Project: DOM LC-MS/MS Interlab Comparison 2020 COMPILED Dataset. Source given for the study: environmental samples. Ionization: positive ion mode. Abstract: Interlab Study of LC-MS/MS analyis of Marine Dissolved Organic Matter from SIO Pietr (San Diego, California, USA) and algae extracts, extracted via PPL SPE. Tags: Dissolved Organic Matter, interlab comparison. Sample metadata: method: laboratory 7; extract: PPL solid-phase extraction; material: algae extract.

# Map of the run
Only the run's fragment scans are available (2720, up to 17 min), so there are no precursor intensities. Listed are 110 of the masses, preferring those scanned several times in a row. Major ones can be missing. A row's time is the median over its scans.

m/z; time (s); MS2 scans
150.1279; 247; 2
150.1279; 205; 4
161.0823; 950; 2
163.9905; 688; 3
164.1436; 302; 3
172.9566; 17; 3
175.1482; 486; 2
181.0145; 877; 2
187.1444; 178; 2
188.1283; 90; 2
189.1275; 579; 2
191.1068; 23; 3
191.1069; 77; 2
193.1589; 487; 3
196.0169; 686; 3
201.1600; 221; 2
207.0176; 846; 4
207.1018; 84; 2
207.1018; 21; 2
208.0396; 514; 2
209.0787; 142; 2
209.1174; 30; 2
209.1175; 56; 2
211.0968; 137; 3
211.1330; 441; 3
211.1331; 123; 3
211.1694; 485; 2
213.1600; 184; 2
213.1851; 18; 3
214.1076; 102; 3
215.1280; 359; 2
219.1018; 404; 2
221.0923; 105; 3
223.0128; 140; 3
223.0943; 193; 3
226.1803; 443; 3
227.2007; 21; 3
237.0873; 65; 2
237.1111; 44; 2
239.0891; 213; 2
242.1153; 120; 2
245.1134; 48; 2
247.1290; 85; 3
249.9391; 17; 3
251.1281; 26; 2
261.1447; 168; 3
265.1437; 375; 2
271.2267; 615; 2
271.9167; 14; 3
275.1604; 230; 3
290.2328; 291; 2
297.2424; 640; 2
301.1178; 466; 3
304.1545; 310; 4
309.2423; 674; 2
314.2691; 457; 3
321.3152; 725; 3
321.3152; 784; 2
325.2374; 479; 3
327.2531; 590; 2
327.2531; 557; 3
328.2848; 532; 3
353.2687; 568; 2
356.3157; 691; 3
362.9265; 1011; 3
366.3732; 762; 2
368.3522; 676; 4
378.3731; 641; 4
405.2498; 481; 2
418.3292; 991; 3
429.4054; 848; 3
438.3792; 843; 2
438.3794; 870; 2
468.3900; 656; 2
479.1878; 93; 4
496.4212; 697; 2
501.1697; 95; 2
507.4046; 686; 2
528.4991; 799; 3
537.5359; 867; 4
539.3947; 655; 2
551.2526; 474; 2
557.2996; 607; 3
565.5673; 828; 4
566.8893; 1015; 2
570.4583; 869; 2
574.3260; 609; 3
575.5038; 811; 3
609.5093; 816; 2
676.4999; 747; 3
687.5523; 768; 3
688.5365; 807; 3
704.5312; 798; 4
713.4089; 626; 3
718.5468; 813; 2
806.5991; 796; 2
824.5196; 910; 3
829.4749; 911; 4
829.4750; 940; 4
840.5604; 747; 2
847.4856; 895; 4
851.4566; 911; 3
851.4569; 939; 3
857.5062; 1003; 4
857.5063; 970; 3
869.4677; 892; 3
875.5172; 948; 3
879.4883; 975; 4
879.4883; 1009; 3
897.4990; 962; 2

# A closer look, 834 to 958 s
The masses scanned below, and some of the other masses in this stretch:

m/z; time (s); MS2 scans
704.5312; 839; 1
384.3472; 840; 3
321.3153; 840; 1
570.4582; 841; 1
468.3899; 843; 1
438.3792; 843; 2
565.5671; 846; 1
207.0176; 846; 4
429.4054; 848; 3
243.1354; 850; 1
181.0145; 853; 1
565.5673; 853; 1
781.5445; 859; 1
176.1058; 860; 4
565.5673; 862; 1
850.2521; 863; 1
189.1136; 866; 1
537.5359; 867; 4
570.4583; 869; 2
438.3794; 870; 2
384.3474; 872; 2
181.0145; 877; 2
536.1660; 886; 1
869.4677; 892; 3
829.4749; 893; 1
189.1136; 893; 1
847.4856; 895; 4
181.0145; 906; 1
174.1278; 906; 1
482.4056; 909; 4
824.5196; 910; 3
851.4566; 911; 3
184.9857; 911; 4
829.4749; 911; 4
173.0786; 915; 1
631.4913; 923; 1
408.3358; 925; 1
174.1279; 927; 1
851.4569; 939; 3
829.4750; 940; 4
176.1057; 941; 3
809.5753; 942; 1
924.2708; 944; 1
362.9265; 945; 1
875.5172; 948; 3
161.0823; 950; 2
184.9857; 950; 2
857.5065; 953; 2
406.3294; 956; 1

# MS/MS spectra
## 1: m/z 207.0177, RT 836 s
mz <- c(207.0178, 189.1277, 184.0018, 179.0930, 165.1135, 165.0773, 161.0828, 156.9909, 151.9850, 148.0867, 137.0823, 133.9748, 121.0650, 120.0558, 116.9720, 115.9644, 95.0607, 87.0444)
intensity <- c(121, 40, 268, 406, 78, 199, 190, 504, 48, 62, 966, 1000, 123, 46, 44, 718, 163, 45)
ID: Likely inorganic or metal-containing ion. A better scan would help confirm this.

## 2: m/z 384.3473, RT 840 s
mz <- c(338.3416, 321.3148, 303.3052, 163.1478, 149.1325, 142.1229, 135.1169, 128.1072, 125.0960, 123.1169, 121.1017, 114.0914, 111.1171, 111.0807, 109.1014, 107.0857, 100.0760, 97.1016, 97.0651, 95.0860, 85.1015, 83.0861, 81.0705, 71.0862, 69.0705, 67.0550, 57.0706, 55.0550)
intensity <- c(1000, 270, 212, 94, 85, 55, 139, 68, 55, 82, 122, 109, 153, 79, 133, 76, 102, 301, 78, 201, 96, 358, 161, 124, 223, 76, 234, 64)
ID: C23H46NO3+; most likely C23H45NO3 as [M+H]+. No structure assigned.
Structure candidates for C23H45NO3 [M+H]+, most likely first: 23-amino-23-oxotricosanoic acid, NC(=O)CCCCCCCCCCCCCCCCCCCCCC(=O)O, p=0.14 | not listed, p=0.86
Assigned peaks: 55.0550: C4H7+ | 57.0706: C4H9+ | 67.0550: C5H7+ | 69.0705: C5H9+ | 71.0862: C5H11+ | 81.0705: C6H9+ | 83.0861: C6H11+ | 85.1015: C6H13+ | 95.0860: C7H11+ | 97.0651: C6H9O+ | 97.1016: C7H13+ | 100.0760: C5H10NO+ | 107.0857: C8H11+ | 109.1014: C8H13+ | 111.0807: C7H11O+ | 111.1171: C8H15+ | 114.0914: C6H12NO+ | 121.1017: C9H13+ | 123.1169: C9H15+ | 125.0960: C8H13O+ | 128.1072: C7H14NO+ | 135.1169: C10H15+ | 142.1229: C8H16NO+ | 149.1325: C11H17+ | 163.1478: C12H19+ | 303.3052: C22H39+

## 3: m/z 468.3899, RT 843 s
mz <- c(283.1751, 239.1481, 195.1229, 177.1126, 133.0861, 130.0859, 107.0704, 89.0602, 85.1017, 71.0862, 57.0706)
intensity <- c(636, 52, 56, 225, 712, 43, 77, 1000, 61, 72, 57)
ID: C24H54NO7+; most likely C24H50O7 as [M+NH4]+. No structure assigned. Class: Organooxygen compounds.
Structure candidates for C24H50O7 [M+NH4]+, most likely first: Hexaethylene glycol monododecyl ether, CCCCCCCCCCCCOCCOCCOCCOCCOCCOCCO, p=0.38 | CCCCCCCCCCC(C)OCCOCCOCCOCCOCCOCCO (in silico), p=0.05 | not listed, p=0.57
Assigned peaks: 57.0706: C4H9+ | 71.0862: C5H11+ | 85.1017: C6H13+ | 107.0704: C4H11O3+ | 195.1229: C8H19O5+ | 283.1751: C12H27O7+

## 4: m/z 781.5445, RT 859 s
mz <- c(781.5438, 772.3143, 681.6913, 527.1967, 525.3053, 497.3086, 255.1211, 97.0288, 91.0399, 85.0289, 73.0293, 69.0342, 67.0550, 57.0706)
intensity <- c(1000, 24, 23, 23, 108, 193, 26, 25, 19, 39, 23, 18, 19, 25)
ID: By mass alone: 97.0288 C5H5O2+, 85.0289 C4H5O2+, 69.0342 C4H5O+. No formula scored well. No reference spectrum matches.

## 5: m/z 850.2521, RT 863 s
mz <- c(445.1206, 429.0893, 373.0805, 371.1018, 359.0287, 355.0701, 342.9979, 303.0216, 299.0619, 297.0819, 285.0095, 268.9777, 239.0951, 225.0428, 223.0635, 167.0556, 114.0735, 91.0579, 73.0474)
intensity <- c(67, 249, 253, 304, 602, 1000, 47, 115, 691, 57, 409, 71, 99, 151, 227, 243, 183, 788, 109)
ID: Likely siloxane background ion.

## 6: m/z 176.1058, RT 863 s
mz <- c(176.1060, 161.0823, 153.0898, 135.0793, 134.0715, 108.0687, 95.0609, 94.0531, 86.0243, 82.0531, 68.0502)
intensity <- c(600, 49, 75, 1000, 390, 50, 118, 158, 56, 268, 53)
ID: By mass alone: 134.0715 C7H8N3+, 68.0502 C4H6N+. No formula scored well. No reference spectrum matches.

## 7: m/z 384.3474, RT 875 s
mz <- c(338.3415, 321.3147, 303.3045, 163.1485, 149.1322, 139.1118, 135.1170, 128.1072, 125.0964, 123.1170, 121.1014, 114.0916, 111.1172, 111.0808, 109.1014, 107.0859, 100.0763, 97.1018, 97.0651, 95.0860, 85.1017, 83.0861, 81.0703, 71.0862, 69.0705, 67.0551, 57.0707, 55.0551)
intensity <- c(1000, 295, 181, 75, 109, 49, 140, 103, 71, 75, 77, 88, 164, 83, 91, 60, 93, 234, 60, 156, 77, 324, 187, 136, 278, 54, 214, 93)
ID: C23H46NO3+; most likely C23H45NO3 as [M+H]+. No structure assigned.
Assigned peaks: 55.0551: C4H7+ | 57.0707: C4H9+ | 67.0551: C5H7+ | 69.0705: C5H9+ | 71.0862: C5H11+ | 81.0703: C6H9+ | 83.0861: C6H11+ | 85.1017: C6H13+ | 95.0860: C7H11+ | 97.0651: C6H9O+ | 97.1018: C7H13+ | 100.0763: C5H10NO+ | 107.0859: C8H11+ | 109.1014: C8H13+ | 111.0808: C7H11O+ | 111.1172: C8H15+ | 114.0916: C6H12NO+ | 121.1014: C9H13+ | 123.1170: C9H15+ | 125.0964: C8H13O+ | 128.1072: C7H14NO+ | 135.1170: C10H15+ | 139.1118: C9H15O+ | 149.1322: C11H17+ | 163.1485: C12H19+

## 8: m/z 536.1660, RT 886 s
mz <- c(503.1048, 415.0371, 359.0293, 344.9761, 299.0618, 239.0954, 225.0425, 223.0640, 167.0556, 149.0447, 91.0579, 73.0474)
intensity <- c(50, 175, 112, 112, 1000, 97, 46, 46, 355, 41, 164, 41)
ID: Likely siloxane background ion.

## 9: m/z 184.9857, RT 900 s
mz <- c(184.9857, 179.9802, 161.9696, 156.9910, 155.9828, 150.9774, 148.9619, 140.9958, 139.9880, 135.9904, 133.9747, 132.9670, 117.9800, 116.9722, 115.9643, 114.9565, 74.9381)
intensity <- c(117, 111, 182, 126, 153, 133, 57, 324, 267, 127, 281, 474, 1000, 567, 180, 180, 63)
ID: Likely inorganic or metal-containing ion.

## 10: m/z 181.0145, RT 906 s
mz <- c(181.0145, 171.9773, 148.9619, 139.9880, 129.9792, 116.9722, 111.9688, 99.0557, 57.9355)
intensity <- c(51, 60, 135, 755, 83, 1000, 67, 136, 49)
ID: Likely inorganic or metal-containing ion.

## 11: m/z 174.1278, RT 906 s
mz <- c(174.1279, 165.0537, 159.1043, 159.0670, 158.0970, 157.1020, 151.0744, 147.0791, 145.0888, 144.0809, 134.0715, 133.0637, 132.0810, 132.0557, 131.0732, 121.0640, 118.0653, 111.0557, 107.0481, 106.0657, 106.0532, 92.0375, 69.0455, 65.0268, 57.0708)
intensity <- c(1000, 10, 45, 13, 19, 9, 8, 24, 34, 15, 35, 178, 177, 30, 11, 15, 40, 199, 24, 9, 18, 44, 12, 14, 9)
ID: C12H16N+; most likely C12H15N as [M+H]+. No structure assigned.

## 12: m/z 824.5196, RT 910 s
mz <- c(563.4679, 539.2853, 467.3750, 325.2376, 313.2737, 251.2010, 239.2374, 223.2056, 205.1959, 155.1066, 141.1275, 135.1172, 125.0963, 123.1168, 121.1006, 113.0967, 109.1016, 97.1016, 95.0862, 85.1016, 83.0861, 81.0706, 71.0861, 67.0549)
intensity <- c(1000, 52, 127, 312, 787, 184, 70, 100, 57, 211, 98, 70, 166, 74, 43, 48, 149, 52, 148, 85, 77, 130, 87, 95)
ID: By mass alone: 141.1275 C9H17O+, 135.1172 C10H15+, 125.0963 C8H13O+, 123.1168 C9H15+, 109.1016 C8H13+, 97.1016 C7H13+, 95.0862 C7H11+, 85.1016 C6H13+, 83.0861 C6H11+, 81.0706 C6H9+, 71.0861 C5H11+, 67.0549 C5H7+. No formula scored well. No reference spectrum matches.

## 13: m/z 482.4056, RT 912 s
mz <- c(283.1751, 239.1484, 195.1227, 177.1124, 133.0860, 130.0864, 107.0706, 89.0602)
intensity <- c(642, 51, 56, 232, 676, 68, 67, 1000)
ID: C25H56NO7+; most likely C25H52O7 as [M+NH4]+. No structure assigned. Class: Organooxygen compounds.
Structure candidates for C25H52O7 [M+NH4]+, most likely first: CCCCCCCCCCCCCOCCOCCOCCOCCOCCOCCO, p=0.27 | CCCCCCCCCCCC(C)OCCOCCOCCOCCOCCOCCO (in silico), p=0.08 | not listed, p=0.65
Assigned peaks: 107.0706: C4H11O3+ | 195.1227: C8H19O5+ | 283.1751: C12H27O7+

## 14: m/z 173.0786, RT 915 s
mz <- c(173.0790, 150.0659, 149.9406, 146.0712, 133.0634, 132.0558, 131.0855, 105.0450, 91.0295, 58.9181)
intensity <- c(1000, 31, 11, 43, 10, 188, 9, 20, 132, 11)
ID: By mass alone: 105.0450 C6H5N2+, 91.0295 C5H3N2+. No formula scored well. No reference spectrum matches.

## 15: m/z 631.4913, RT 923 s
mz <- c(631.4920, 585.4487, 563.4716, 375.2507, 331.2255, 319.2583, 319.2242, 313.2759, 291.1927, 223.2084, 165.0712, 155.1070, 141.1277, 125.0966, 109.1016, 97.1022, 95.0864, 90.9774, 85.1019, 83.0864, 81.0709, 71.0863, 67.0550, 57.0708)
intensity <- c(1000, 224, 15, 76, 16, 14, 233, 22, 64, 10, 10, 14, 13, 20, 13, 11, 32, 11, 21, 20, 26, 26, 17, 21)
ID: Best ion formula, uncertain: C37H68NaO6+.

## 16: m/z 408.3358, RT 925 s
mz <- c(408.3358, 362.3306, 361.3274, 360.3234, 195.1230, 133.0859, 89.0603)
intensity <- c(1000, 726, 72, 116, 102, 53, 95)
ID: Neutral losses: CH2O2 to 362.3306. By mass alone: 133.0859 C6H13O3+, 89.0603 C4H9O2+. No formula scored well. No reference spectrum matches.

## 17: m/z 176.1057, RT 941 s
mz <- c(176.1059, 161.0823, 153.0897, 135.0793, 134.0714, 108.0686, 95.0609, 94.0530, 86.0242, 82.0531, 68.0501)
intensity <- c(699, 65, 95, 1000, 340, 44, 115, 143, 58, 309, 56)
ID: By mass alone: 161.0823 C8H9N4+, 134.0714 C7H8N3+, 68.0501 C4H6N+. No formula scored well. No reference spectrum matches.

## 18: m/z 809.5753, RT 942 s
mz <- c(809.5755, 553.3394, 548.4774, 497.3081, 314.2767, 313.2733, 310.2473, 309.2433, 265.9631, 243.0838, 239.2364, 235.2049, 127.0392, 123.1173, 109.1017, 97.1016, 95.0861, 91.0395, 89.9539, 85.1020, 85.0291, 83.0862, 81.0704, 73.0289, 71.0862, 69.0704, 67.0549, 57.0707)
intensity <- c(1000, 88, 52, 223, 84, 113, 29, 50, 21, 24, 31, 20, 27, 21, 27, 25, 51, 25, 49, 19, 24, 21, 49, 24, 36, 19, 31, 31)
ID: C44H82NaO11+; most likely C44H82O11 as [M+Na]+. No structure assigned.

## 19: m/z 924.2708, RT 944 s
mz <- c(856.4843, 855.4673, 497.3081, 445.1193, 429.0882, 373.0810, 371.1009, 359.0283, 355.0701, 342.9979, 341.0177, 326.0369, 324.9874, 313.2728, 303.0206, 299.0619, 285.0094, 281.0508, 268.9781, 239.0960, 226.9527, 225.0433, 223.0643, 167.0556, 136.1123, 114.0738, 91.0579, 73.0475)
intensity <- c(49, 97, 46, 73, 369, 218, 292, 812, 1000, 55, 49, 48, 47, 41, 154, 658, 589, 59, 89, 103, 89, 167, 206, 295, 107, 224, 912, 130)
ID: Likely siloxane background ion.

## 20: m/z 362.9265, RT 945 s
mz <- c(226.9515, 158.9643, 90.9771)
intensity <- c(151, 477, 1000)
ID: Likely salt cluster ion.

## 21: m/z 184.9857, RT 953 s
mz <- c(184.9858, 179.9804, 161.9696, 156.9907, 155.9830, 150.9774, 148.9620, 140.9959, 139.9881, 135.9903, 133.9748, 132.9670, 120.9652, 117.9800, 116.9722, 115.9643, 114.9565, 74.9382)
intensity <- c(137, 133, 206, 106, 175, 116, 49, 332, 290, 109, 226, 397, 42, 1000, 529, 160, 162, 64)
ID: Likely inorganic or metal-containing ion.

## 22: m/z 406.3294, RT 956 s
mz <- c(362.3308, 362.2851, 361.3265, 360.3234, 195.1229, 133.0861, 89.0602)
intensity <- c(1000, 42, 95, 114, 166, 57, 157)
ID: Ion formula C23H45NNaO3+; adduct and structure open. Another ion of the same compound would help confirm this. Much of the strong signal is not assigned to this ion.

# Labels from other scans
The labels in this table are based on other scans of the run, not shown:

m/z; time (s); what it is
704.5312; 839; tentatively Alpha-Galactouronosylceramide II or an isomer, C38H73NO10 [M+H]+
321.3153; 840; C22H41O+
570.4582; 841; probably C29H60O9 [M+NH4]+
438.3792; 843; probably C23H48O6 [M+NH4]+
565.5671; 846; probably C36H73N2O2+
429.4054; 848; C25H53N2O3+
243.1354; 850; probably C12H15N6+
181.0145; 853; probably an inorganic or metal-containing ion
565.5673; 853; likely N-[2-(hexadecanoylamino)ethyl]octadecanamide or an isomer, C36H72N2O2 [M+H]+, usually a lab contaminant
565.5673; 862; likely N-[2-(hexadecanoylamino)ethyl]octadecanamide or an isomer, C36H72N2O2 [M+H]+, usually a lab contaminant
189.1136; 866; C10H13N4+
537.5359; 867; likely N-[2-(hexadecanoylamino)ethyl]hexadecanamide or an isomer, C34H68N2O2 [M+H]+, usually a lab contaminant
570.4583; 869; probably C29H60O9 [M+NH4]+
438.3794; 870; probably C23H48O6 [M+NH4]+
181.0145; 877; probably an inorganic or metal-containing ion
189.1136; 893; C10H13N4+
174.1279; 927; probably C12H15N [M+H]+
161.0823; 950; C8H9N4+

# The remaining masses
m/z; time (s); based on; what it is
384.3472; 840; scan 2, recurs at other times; probably C23H45NO3 [M+H]+ (perhaps background, or a peak's tail)
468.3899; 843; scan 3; probably C24H50O7 [M+NH4]+
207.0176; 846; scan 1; probably an inorganic or metal-containing ion
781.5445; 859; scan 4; unknown
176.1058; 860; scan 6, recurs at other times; unknown (perhaps background, or a peak's tail)
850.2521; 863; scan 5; probably a siloxane background ion
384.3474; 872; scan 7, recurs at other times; probably C23H45NO3 [M+H]+ (perhaps background, or a peak's tail)
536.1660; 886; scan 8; probably a siloxane background ion
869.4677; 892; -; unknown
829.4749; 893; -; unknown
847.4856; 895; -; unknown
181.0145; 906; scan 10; probably an inorganic or metal-containing ion
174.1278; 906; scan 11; probably C12H15N [M+H]+
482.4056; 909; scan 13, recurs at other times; probably C25H52O7 [M+NH4]+ (perhaps background, or a peak's tail)
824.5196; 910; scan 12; unknown
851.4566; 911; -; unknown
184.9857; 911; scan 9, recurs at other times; probably an inorganic or metal-containing ion (perhaps background, or a peak's tail)
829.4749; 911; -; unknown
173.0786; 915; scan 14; unknown
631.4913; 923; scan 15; tentatively C37H68NaO6+
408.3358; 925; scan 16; unknown
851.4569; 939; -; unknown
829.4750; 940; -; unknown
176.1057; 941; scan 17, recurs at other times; unknown (perhaps background, or a peak's tail)
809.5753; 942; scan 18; probably C44H82O11 [M+Na]+
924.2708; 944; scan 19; probably a siloxane background ion
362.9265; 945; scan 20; probably a salt cluster ion
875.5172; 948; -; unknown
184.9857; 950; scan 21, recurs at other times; probably an inorganic or metal-containing ion (perhaps background, or a peak's tail)
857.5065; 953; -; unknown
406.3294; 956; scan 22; probably C23H45NNaO3+ (the spectrum may be mixed)